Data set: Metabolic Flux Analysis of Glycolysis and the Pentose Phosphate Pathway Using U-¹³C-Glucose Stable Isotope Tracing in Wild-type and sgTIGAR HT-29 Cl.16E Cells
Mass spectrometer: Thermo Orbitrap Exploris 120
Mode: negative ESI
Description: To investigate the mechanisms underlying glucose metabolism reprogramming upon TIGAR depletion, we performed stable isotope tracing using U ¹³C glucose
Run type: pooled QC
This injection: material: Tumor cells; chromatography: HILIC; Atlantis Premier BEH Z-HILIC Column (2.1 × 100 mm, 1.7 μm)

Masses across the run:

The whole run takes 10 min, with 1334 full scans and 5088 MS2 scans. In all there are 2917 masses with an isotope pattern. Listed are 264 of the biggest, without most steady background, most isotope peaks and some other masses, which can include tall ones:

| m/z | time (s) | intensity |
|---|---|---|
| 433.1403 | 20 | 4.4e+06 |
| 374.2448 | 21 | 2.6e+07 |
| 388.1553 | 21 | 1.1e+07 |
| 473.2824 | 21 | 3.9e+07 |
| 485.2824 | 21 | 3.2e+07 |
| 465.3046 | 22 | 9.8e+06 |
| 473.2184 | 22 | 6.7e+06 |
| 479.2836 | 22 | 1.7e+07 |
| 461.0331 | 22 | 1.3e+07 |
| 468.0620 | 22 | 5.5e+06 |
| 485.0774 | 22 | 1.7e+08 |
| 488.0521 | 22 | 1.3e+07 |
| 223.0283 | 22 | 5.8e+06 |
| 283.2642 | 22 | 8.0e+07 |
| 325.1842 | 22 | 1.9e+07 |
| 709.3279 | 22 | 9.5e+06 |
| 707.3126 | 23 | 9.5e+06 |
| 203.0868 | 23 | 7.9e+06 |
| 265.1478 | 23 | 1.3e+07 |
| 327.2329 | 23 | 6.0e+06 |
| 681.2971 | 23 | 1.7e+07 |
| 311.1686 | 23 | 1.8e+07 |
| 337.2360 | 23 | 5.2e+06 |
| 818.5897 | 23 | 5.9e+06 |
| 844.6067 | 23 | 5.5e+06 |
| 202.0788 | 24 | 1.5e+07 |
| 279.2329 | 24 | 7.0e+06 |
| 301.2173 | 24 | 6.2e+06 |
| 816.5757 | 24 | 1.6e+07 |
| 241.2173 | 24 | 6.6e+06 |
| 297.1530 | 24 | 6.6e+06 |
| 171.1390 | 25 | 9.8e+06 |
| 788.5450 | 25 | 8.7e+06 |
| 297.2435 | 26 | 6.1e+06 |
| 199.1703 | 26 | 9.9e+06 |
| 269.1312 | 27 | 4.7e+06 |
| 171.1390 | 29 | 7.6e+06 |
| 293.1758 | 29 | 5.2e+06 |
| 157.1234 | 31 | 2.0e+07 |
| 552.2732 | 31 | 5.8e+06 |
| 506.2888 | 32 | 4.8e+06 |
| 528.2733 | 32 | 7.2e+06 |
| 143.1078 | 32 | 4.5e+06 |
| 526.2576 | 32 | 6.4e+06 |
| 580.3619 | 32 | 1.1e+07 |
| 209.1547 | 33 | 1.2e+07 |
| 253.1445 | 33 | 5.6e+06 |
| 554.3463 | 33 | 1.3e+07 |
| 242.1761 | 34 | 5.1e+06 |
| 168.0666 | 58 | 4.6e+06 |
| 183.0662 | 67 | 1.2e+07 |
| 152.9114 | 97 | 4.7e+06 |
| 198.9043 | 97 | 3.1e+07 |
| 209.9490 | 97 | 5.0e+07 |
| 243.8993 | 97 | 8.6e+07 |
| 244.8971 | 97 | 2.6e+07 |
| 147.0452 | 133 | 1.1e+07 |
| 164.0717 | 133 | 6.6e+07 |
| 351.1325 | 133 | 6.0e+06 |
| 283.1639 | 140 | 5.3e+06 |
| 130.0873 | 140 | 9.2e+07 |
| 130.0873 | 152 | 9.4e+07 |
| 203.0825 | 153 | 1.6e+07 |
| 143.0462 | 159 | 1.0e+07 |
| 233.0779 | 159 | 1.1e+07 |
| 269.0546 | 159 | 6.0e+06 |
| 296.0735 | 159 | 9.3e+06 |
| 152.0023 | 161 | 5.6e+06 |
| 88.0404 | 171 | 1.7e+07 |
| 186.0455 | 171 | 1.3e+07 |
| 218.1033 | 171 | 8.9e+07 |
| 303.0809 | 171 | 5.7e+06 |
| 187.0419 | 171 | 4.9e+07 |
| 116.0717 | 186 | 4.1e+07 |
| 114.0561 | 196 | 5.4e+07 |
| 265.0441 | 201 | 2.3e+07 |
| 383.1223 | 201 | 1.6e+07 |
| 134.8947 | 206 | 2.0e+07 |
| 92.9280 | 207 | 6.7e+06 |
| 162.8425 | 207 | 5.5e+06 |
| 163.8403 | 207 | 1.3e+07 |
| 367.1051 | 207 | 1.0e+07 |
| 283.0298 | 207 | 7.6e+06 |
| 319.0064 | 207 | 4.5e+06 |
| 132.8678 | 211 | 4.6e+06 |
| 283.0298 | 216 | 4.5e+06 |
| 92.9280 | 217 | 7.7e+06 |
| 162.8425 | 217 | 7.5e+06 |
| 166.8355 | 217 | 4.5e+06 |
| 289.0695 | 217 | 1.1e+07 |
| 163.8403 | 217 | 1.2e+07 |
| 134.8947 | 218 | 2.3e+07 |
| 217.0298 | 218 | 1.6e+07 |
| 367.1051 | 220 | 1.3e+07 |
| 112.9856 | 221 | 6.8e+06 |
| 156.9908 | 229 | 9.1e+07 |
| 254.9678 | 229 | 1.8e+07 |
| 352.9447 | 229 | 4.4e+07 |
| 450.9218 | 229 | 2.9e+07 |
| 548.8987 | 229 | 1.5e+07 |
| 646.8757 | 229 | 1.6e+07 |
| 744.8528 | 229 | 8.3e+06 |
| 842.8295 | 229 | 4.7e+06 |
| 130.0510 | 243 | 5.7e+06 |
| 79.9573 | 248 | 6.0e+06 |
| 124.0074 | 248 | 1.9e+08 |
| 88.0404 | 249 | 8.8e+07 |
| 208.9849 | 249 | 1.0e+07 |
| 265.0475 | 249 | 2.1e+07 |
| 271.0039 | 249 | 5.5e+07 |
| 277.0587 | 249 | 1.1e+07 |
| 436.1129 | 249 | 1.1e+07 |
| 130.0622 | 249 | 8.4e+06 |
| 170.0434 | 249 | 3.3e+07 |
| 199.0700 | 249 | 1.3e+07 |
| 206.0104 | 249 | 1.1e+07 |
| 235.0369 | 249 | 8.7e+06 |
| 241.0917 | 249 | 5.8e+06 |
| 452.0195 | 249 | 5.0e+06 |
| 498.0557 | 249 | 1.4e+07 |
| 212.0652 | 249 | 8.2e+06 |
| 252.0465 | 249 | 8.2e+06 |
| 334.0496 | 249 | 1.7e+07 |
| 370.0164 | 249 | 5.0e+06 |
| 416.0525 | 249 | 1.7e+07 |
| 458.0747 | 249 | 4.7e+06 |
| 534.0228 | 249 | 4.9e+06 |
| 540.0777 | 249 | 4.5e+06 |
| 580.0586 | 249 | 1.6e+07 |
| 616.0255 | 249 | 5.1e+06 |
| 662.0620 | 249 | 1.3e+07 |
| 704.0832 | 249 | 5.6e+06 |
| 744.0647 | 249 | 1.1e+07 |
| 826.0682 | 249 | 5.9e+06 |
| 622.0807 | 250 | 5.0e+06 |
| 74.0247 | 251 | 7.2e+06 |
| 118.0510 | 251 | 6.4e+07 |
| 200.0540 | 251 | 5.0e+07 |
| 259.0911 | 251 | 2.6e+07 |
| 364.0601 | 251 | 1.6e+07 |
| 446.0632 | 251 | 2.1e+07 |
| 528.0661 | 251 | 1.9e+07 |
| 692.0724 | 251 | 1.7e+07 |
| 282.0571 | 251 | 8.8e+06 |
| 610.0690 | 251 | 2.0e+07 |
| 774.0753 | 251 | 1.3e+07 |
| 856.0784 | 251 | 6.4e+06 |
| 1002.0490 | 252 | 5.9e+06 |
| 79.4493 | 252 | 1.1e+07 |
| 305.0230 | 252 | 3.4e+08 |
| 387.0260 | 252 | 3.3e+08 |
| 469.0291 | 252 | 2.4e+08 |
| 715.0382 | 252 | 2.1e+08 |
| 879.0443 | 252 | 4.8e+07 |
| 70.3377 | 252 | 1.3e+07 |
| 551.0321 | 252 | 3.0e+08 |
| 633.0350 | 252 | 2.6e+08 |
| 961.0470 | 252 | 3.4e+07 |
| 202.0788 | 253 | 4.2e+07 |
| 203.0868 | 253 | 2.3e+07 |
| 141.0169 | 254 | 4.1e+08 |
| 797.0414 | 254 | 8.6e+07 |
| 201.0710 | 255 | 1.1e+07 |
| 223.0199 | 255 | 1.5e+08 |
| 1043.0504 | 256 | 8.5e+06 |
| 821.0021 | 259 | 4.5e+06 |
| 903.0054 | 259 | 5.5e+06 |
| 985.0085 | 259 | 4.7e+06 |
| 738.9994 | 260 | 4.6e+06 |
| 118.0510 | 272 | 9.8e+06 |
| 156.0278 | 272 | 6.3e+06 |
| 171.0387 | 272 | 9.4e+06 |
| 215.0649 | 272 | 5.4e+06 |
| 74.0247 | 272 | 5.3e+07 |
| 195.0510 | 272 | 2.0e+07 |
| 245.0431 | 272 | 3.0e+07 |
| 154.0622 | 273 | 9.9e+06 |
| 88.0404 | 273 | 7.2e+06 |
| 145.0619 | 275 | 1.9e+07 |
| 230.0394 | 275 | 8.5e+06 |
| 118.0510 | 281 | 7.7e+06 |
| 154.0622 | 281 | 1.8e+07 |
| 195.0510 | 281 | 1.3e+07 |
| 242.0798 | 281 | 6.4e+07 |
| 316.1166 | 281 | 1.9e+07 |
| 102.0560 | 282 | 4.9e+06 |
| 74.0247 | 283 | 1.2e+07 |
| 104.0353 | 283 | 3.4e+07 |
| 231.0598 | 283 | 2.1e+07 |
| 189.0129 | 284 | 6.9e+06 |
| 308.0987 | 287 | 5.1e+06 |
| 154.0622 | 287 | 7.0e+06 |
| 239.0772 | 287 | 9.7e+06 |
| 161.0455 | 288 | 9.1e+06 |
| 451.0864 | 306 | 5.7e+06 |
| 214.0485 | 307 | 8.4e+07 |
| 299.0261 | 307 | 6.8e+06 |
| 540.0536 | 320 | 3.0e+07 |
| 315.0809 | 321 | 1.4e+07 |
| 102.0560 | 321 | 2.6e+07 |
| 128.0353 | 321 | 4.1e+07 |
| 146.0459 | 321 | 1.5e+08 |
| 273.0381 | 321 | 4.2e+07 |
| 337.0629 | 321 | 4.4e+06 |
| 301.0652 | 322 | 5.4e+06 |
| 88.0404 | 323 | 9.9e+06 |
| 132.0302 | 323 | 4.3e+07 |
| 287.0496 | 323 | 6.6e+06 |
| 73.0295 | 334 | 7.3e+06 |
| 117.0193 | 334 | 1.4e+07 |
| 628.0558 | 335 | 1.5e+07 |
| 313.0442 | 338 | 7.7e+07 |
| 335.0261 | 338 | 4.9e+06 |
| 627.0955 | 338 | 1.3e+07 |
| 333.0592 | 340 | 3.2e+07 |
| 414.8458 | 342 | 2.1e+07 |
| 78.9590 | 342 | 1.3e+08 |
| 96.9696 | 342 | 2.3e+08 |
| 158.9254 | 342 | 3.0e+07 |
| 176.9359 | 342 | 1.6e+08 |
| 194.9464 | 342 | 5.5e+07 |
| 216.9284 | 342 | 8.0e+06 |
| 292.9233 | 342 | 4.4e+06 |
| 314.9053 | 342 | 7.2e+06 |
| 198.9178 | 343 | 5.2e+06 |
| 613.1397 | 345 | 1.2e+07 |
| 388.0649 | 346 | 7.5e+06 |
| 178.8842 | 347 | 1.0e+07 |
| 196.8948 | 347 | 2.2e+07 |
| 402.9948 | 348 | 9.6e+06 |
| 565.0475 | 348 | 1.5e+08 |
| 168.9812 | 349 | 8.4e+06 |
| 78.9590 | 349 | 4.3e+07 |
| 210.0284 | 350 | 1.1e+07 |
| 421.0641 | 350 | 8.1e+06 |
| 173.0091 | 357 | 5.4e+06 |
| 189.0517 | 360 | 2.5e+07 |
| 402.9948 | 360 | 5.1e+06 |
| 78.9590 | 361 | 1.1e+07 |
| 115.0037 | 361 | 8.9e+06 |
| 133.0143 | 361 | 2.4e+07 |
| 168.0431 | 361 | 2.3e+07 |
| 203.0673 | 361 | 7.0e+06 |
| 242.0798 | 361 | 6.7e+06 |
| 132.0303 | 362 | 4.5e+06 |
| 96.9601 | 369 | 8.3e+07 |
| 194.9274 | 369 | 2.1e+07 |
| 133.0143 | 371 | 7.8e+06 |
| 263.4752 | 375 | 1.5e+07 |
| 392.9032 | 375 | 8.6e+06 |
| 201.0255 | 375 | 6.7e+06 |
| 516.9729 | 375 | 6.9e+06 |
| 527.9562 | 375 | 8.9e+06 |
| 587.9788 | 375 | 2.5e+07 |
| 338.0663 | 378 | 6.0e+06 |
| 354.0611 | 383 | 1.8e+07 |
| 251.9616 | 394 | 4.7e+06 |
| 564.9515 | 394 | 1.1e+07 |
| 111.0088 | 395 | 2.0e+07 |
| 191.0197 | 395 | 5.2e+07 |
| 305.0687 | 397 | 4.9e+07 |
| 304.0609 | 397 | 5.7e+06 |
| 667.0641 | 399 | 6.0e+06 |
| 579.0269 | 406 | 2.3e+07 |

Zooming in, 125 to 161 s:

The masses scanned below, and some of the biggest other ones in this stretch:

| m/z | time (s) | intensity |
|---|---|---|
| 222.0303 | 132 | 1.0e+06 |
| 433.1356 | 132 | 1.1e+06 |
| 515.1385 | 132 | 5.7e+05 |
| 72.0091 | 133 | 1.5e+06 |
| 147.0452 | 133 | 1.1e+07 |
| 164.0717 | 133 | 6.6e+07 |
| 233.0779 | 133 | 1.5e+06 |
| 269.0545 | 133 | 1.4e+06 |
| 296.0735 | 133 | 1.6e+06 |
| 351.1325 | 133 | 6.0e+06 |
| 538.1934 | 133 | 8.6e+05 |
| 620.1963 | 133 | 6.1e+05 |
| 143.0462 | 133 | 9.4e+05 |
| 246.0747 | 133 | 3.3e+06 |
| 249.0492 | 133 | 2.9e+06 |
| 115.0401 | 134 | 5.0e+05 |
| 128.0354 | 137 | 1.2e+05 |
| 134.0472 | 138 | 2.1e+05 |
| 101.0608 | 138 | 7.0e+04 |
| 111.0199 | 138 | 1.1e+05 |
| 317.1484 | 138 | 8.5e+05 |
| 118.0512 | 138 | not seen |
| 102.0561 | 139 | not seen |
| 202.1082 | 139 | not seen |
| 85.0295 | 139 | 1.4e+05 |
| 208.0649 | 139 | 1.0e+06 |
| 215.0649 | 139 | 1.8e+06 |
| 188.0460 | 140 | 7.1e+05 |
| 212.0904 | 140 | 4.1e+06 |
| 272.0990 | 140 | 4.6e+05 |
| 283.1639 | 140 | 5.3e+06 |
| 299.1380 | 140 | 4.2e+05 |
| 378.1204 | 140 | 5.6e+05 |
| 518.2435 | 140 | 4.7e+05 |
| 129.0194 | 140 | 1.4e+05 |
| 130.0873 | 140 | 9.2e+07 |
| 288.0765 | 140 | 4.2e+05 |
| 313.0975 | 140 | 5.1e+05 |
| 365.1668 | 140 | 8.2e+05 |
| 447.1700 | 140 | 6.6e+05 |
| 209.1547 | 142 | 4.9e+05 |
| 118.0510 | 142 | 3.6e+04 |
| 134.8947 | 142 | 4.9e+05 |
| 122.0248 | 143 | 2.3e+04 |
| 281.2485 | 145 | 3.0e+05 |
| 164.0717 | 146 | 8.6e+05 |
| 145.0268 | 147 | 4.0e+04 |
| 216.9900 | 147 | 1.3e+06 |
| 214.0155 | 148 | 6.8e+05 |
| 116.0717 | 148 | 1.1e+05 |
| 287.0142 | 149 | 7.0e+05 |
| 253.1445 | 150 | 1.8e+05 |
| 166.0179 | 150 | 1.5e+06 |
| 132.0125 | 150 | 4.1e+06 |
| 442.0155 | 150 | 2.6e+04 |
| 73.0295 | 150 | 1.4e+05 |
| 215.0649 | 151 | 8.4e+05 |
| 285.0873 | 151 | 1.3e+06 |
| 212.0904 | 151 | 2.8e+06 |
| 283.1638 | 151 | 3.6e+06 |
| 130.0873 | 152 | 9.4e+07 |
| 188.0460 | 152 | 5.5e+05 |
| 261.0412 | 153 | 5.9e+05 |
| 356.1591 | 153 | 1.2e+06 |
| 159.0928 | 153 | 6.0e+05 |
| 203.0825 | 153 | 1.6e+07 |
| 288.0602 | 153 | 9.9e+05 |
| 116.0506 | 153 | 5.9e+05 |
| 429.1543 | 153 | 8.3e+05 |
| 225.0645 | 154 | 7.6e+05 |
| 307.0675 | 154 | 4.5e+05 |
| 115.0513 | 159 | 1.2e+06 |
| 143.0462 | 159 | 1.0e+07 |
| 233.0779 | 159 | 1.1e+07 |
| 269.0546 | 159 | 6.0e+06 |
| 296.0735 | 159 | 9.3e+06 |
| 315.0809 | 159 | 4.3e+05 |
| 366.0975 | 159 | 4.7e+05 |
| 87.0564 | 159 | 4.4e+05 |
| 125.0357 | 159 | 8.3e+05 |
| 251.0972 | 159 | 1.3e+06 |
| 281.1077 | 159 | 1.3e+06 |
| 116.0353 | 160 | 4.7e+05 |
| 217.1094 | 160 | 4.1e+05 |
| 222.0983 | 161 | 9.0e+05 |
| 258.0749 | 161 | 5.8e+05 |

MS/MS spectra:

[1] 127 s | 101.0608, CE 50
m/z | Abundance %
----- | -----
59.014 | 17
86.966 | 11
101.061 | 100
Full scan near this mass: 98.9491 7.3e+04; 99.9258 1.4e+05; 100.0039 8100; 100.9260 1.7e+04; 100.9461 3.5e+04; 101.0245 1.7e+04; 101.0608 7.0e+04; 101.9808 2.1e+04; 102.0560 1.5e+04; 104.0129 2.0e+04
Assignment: C5H9O2-; most likely C5H10O2 as [M-H]-. No structure assigned. A better scan would help confirm this. Confidence 0.73.
Fragment ions: m/z 101.061 C5H9O2- (precursor); m/z 59.014 C2H3O2-

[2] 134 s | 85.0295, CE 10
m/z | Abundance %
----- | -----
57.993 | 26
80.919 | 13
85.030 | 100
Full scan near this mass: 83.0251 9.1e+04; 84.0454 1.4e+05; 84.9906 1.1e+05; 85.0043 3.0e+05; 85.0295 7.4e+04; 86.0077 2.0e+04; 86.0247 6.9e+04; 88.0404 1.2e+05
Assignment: Composition C4H5O2-; not identified further. May be an in-source fragment. The spectrum may be mixed.

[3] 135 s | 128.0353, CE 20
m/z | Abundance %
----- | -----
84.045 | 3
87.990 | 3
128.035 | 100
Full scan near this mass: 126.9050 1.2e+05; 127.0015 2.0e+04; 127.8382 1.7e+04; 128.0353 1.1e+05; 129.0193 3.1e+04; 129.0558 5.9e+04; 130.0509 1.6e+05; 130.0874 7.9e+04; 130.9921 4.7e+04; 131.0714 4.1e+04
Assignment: Best ion formula, uncertain: C5H6NO3-. A better scan would help confirm this.

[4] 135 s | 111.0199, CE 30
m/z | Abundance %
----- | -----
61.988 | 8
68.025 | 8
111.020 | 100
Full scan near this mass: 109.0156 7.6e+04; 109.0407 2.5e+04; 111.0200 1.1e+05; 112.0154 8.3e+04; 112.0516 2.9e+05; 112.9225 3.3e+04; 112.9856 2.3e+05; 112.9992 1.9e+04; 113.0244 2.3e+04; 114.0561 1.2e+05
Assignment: Best ion formula, uncertain: C4H3N2O2-. Another ion of the same compound would help confirm this.

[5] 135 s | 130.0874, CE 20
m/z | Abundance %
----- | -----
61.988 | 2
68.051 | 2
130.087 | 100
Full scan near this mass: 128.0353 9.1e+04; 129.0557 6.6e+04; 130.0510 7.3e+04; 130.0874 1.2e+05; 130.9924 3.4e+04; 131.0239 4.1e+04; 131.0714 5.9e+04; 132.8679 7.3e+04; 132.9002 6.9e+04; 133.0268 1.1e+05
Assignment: Best ion formula, uncertain: C6H12NO2-. A better scan would help confirm this. Confidence 0.82.
Fragment ions: m/z 130.087 C6H12NO2- (precursor); m/z 68.051 C4H6N-

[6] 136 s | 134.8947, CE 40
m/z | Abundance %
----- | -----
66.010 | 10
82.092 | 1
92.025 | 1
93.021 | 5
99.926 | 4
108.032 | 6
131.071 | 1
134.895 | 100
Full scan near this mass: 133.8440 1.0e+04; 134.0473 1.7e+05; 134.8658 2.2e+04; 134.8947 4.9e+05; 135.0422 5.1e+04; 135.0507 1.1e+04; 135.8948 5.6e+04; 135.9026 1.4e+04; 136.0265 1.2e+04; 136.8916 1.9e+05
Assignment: No confident formula. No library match.

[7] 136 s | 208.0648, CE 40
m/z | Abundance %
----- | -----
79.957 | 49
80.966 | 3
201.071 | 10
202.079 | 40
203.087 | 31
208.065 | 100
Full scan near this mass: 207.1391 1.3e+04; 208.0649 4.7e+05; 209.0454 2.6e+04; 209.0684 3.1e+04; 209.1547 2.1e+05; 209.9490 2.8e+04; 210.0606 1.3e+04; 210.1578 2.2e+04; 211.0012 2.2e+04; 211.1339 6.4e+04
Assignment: 3[N-Morpholino]propane sulfonic acid, O=S(=O)(O)CCCN1CCOCC1; C7H15NO4S, [M-H]-. No standard was run.

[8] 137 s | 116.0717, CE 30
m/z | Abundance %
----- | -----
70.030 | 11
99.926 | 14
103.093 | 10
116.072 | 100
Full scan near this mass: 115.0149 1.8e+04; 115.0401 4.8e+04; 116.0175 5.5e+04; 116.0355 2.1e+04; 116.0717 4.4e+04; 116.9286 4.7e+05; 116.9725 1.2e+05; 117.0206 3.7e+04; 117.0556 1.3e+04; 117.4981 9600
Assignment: C5H10NO2-; most likely C5H11NO2 as [M-H]-. No structure assigned. The spectrum may be mixed.

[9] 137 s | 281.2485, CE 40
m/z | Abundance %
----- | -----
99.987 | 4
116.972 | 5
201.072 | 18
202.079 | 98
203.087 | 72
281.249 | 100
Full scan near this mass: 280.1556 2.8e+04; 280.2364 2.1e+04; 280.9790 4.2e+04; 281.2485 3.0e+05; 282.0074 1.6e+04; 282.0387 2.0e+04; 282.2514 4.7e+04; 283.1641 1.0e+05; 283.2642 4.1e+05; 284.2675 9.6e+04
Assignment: Composition C18H33O2-; not identified further. Much of the strong signal is not assigned to this ion.

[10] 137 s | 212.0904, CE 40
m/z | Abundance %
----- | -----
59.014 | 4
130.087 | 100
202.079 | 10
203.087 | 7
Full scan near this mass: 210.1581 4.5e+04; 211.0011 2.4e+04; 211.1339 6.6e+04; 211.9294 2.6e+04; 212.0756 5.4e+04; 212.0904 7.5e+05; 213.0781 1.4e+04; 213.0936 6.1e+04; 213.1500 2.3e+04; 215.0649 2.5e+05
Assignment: Elutes with scan 5, and together they fit one molecule, C6H13NO2, as [M-H]- there and [M-H+CH3COONa]- here. From this scan alone: Best ion formula, uncertain: C10H14NO4-. Confidence 0.65.
Fragment ions: m/z 130.087 C6H12NO2-

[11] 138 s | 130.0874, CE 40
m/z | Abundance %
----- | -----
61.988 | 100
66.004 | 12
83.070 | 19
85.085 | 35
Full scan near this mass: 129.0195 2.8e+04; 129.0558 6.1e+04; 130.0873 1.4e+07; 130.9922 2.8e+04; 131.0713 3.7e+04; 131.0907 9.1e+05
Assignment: Composition C6H12NO2-; not identified further. Much of the strong signal is not assigned to this ion.

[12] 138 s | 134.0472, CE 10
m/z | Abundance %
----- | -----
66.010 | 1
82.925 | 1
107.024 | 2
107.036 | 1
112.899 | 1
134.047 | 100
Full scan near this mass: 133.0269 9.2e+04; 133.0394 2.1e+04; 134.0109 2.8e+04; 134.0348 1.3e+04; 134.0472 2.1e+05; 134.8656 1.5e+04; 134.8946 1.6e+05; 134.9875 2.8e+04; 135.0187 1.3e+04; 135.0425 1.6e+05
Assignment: Composition C5H4N5-; not identified further. Confidence 1.00.
Fragment ions: m/z 134.047 C5H4N5- (precursor); m/z 107.036 C4H3N4-

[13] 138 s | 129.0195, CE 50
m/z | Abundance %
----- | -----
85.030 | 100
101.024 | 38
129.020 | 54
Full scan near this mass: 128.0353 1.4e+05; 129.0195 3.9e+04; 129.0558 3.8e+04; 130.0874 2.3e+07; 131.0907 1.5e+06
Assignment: C5H5O4-; most likely C5H6O4 as [M-H]-. No structure assigned. Confidence 0.97.
Fragment ions: m/z 129.020 C5H5O4- (precursor); m/z 101.024 C4H5O3-; m/z 85.030 C4H5O2-
Structure candidates for C5H6O4 [M-H]-, most likely first: 2,5-dioxopentanoic acid, O=CCCC(=O)C(=O)O (0.10); Acetylpyruvic acid, CC(=O)CC(=O)C(=O)O (0.04); none of these (0.86)

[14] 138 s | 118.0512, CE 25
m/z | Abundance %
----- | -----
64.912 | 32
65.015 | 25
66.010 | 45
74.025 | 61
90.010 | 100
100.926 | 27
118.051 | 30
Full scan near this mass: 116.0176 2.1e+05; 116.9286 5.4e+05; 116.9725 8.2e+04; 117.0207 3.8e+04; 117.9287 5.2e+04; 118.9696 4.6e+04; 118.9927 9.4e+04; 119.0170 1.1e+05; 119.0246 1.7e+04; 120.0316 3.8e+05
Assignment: Composition C4H8NO3-; not identified further.

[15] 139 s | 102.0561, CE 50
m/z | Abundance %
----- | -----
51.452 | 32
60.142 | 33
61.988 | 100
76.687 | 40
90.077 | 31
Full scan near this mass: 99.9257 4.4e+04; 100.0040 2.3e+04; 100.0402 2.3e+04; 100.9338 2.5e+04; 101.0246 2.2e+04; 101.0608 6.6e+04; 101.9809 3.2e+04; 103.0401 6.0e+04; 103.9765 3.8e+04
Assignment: Best ion formula, uncertain: C4H8NO2-. A better scan would help confirm this. Much of the strong signal is not assigned to this ion.

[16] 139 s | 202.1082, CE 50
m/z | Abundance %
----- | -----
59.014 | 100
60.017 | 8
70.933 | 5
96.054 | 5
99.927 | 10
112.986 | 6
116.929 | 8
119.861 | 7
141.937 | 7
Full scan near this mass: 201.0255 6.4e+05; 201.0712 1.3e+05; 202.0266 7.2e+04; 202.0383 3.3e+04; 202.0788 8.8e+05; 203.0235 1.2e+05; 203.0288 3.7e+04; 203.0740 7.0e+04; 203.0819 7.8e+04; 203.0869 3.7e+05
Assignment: Low-mass fragments fit 59.014 C2H3O2-. Candidate ion formulas, none certain: C9H16NO4- 0.27. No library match.

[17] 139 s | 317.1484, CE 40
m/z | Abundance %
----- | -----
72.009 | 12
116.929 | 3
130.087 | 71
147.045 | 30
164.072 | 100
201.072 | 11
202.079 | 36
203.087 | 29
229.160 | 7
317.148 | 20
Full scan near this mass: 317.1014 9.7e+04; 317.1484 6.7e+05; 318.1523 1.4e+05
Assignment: Low-mass fragments fit 130.087 C6H12NO2-, 72.009 C2H2NO2-. No confident formula. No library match.

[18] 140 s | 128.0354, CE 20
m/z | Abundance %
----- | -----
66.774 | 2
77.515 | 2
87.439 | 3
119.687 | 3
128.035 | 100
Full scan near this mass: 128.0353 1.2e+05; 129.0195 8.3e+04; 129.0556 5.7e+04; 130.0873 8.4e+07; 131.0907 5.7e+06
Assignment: Best ion formula, uncertain: C5H6NO3-. A better scan would help confirm this.

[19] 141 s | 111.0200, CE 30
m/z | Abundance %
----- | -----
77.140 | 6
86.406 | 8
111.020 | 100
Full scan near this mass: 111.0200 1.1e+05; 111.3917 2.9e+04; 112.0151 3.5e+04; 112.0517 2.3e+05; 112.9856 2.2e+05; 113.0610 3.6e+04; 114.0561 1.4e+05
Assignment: Composition C4H3N2O2-; not identified further. A better scan would help confirm this.

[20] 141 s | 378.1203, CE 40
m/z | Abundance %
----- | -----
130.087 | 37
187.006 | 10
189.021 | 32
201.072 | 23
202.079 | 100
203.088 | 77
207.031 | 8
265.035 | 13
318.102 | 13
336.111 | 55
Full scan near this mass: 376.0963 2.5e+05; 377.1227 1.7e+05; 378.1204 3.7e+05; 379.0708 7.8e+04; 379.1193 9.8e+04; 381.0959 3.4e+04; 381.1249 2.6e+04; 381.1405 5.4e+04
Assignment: Mass differences fit C2H2O to 336.111. Low-mass fragments fit 130.087 C6H12NO2-. No confident formula. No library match.

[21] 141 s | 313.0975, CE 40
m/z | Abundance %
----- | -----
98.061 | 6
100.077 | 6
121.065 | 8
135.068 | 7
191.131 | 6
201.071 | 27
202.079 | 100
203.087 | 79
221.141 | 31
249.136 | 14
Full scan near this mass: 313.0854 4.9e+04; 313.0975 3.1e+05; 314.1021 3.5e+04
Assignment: Low-mass fragments fit 100.077 C5H10NO-, 98.061 C5H8NO-. No confident formula. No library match.

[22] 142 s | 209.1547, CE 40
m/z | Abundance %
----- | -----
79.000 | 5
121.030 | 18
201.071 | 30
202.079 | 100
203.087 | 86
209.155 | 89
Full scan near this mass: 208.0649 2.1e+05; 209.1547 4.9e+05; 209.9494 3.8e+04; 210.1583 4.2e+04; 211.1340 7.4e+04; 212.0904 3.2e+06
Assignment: Composition C13H21O2-; not identified further. May be an in-source fragment. Much of the strong signal is not assigned to this ion.

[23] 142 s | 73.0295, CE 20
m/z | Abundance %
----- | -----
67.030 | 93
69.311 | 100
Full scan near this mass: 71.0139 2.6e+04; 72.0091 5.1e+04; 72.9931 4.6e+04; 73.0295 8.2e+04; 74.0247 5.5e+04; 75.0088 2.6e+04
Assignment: Best ion formula, uncertain: C3H5O2-. May be an in-source fragment. Much of the strong signal is not assigned to this ion.

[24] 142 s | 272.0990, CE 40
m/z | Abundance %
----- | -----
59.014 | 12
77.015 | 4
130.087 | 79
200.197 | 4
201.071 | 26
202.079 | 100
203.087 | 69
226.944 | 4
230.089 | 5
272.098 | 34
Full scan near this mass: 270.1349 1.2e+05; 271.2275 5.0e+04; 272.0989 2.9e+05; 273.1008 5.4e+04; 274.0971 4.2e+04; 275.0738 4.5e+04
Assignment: Low-mass fragments fit 59.014 C2H3O2-. No confident formula. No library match.

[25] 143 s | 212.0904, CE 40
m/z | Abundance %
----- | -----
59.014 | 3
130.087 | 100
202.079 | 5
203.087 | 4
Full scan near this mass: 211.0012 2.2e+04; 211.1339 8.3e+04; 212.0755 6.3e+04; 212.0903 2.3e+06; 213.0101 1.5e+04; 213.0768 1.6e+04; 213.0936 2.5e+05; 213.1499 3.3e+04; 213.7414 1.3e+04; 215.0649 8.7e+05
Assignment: Comes out with scan 5, and the two masses fit one molecule, C6H13NO2, as [M-H]- there and [M-H+CH3COONa]- here. From this scan alone: Best ion formula, uncertain: C10H14NO4-. Confidence 0.65.
Fragment ions: m/z 130.087 C6H12NO2-

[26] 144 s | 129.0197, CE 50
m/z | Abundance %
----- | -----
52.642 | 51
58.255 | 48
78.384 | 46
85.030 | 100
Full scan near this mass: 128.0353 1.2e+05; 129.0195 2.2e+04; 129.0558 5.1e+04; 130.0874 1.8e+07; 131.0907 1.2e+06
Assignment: Composition C5H5O4-; not identified further. A better scan would help confirm this. The spectrum may be mixed.

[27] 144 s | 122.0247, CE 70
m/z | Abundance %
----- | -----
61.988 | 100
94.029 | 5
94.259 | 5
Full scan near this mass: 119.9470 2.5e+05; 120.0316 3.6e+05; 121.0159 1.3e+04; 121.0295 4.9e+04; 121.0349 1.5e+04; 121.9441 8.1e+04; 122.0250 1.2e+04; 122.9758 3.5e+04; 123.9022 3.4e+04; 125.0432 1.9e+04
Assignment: Best ion formula, uncertain: C6H4NO2-. A better scan would help confirm this. Much of the strong signal is not assigned to this ion. The spectrum may be mixed.

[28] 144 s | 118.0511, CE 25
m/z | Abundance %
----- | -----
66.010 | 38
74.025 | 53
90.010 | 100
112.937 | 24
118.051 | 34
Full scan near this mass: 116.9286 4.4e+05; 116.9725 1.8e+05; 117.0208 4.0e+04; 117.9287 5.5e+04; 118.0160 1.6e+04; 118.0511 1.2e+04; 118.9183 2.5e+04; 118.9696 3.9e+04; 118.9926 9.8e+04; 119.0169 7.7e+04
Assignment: Composition C4H8NO3-; not identified further. The spectrum may be mixed.

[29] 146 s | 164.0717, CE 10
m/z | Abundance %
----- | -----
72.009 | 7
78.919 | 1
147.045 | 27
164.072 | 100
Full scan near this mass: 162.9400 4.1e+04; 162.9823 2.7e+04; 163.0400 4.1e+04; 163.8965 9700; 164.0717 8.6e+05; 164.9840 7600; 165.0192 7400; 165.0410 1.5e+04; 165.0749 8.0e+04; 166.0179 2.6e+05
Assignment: C9H10NO2-; most likely C9H11NO2 as [M-H]-. No structure assigned. Confidence 0.95.
Fragment ions: m/z 164.072 C9H10NO2- (precursor); m/z 147.045 C9H7O2-; m/z 72.009 C2H2NO2-
Structure candidates for C9H11NO2 [M-H]-, most likely first: Phenylalanine, NC(Cc1ccccc1)C(=O)O (0.31); none of these (0.69)

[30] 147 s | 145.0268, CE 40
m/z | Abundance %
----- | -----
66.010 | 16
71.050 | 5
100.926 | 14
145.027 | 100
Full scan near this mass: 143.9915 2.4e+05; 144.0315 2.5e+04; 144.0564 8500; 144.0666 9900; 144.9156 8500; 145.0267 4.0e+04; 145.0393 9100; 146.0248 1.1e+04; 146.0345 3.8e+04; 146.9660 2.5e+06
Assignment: Best ion formula, uncertain: C5HN6-.

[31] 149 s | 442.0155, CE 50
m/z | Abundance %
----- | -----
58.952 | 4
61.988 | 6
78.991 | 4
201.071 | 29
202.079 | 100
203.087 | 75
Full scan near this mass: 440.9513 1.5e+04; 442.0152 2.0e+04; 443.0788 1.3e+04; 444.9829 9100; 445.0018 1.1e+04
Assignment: Reads as copper adduct ion (CuC14H19O12-). Confidence 0.54.

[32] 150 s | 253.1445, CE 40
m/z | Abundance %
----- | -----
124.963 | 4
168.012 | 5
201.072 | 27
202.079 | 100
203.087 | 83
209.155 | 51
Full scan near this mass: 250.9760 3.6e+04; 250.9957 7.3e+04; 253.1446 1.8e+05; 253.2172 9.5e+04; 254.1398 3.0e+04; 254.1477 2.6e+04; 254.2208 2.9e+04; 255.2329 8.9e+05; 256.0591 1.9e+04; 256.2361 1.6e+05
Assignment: Composition C14H21O4-; not identified further. Much of the strong signal is not assigned to this ion.

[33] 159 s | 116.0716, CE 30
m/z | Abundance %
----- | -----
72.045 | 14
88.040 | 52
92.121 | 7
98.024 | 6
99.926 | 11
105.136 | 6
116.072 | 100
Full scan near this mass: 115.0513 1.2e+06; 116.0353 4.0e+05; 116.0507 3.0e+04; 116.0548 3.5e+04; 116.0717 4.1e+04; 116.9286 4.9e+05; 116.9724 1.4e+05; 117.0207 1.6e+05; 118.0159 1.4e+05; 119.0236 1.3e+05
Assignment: C5H10NO2-; most likely C5H11NO2 as [M-H]-. No structure assigned. Confidence 0.98.
Fragment ions: m/z 116.072 C5H10NO2- (precursor); m/z 88.040 C3H6NO2-; m/z 72.045 C3H6NO-

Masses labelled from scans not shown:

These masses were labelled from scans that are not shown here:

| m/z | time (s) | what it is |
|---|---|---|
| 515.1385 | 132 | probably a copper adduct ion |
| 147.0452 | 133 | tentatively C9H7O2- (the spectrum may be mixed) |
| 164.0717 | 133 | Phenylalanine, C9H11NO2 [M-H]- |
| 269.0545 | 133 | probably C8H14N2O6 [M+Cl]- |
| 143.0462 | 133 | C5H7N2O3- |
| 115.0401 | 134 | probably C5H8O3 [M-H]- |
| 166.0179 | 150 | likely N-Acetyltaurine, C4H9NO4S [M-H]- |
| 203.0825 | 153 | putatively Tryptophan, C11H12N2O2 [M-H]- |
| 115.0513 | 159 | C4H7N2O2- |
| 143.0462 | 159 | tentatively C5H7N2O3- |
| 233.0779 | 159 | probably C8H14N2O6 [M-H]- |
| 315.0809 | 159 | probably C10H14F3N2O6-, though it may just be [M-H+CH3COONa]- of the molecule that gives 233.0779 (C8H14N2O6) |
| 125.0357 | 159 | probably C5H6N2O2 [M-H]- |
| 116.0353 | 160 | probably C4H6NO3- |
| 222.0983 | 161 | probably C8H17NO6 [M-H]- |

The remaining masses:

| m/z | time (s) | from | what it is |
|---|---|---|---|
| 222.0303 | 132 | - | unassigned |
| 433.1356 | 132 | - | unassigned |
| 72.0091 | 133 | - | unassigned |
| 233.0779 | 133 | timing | probably [M-H]- of the molecule that gives 269.0545 (C8H14N2O6) |
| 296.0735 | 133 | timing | probably [M+NO3]- of the molecule that gives 269.0545 (C8H14N2O6) |
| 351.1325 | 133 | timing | probably [2M+Na-2H]- of the molecule that gives 164.0717 (Phenylalanine) |
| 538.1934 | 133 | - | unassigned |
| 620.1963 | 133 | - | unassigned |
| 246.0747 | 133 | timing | probably [M-H+CH3COONa]- of the molecule that gives 164.0717 (Phenylalanine) |
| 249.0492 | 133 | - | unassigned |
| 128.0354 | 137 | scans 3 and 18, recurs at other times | tentatively C5H6NO3- (perhaps background, or a peak's tail) |
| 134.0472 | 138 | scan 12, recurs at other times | C5H4N5- (perhaps background, or a peak's tail) |
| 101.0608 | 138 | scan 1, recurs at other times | probably C5H10O2 [M-H]- (perhaps background, or a peak's tail) |
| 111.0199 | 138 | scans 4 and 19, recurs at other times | tentatively C4H3N2O2- (perhaps background, or a peak's tail) |
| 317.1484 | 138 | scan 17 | unassigned |
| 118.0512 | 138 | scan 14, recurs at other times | probably C4H8NO3- (not in the survey scan, so doubtful) (perhaps background, or a peak's tail) |
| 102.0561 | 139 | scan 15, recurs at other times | tentatively C4H8NO2- (the spectrum may be mixed) (not in the survey scan, so doubtful) (perhaps background, or a peak's tail) |
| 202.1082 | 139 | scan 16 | unassigned |
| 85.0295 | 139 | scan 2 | probably C4H5O2- (the spectrum may be mixed) |
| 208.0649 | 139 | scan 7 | likely 3[N-Morpholino]propane sulfonic acid, C7H15NO4S [M-H]-, usually a lab contaminant |
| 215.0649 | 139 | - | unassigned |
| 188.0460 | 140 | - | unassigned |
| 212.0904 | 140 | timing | probably [M-H+CH3COONa]- of the molecule that gives 130.0873 (tentatively C6H13NO2) |
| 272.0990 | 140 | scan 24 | unassigned |
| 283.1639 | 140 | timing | probably [2M+Na-2H]- of the molecule that gives 130.0873 (tentatively C6H13NO2) |
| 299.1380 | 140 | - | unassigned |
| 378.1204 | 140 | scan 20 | unassigned |
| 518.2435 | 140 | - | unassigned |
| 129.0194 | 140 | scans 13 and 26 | probably C5H6O4 [M-H]- |
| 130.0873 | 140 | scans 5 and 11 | tentatively C6H12NO2-, which with 212.0904 and 283.1639 fits [M-H]- of C6H13NO2 |
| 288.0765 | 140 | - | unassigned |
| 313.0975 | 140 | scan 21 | unassigned |
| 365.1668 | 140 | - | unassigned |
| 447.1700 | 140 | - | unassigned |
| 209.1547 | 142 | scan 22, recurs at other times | probably C13H21O2- (the spectrum may be mixed) (perhaps background, or a peak's tail) |
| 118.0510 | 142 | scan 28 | probably C4H8NO3- (the spectrum may be mixed) |
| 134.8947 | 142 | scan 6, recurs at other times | unassigned (perhaps background, or a peak's tail) |
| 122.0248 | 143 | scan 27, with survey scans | probably an isotope peak of 120.0288, and not the ion that its scan alone suggests |
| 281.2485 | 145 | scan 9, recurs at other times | probably C18H33O2- (the spectrum may be mixed) (perhaps background, or a peak's tail) |
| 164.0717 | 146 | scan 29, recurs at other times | probably C9H11NO2 [M-H]- (perhaps background, or a peak's tail) |
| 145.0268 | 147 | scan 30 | tentatively C5HN6- |
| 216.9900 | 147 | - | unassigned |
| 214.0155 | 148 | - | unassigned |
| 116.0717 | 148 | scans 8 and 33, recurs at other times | probably C5H11NO2 [M-H]- (the spectrum may be mixed) (perhaps background, or a peak's tail) |
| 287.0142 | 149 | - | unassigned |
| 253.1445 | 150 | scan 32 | probably C14H21O4- (the spectrum may be mixed) |
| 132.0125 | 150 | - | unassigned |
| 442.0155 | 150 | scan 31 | probably a copper adduct ion |
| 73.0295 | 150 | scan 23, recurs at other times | tentatively C3H5O2- (the spectrum may be mixed) (perhaps background, or a peak's tail) |
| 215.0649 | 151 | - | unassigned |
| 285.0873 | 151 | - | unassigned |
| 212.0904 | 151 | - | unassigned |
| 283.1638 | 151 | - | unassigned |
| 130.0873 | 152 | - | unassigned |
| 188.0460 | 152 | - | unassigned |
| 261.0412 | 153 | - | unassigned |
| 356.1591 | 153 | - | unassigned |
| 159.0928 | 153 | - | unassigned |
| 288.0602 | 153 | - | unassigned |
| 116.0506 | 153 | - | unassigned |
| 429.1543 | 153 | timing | probably [2M+Na-2H]- of the molecule that gives 203.0825 (putatively Tryptophan) |
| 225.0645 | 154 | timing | probably [M+Na-2H]- of the molecule that gives 203.0825 (putatively Tryptophan) |
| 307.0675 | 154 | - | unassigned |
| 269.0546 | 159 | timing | probably [M+Cl]- of the molecule that gives 233.0779 (C8H14N2O6) |
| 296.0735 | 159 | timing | probably [M+NO3]- of the molecule that gives 233.0779 (C8H14N2O6) |
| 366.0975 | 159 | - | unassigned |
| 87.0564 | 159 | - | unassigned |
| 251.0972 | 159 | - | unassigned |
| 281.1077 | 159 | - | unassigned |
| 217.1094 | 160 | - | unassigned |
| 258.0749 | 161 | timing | probably [M+Cl]- of the molecule that gives 222.0983 (C8H17NO6) |

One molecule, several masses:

- At 133 s, 3 masses probably come from one molecule, Phenylalanine (C9H11NO2): 164.0717 [M-H]-, 246.0747 [M-H+CH3COONa]- and 351.1325 [2M+Na-2H]-.
- At 133 s, 3 masses probably come from one molecule, C8H14N2O6: 269.0545 [M+Cl]-, 233.0779 [M-H]- and 296.0735 [M+NO3]-.
- At 140 s, 3 masses probably come from one molecule, C6H13NO2: 130.0873 [M-H]-, 212.0904 [M-H+CH3COONa]- and 283.1639 [2M+Na-2H]-.
- At 153 s, 3 masses probably come from one molecule, putatively Tryptophan (C11H12N2O2): 203.0825 [M-H]-, 225.0645 [M+Na-2H]- and 429.1543 [2M+Na-2H]-.
- At 159 s, 3 masses probably come from one molecule, C8H14N2O6: 233.0779 [M-H]-, 269.0546 [M+Cl]- and 296.0735 [M+NO3]-.
- At 161 s, 2 masses probably come from one molecule, C8H17NO6: 222.0983 [M-H]- and 258.0749 [M+Cl]-.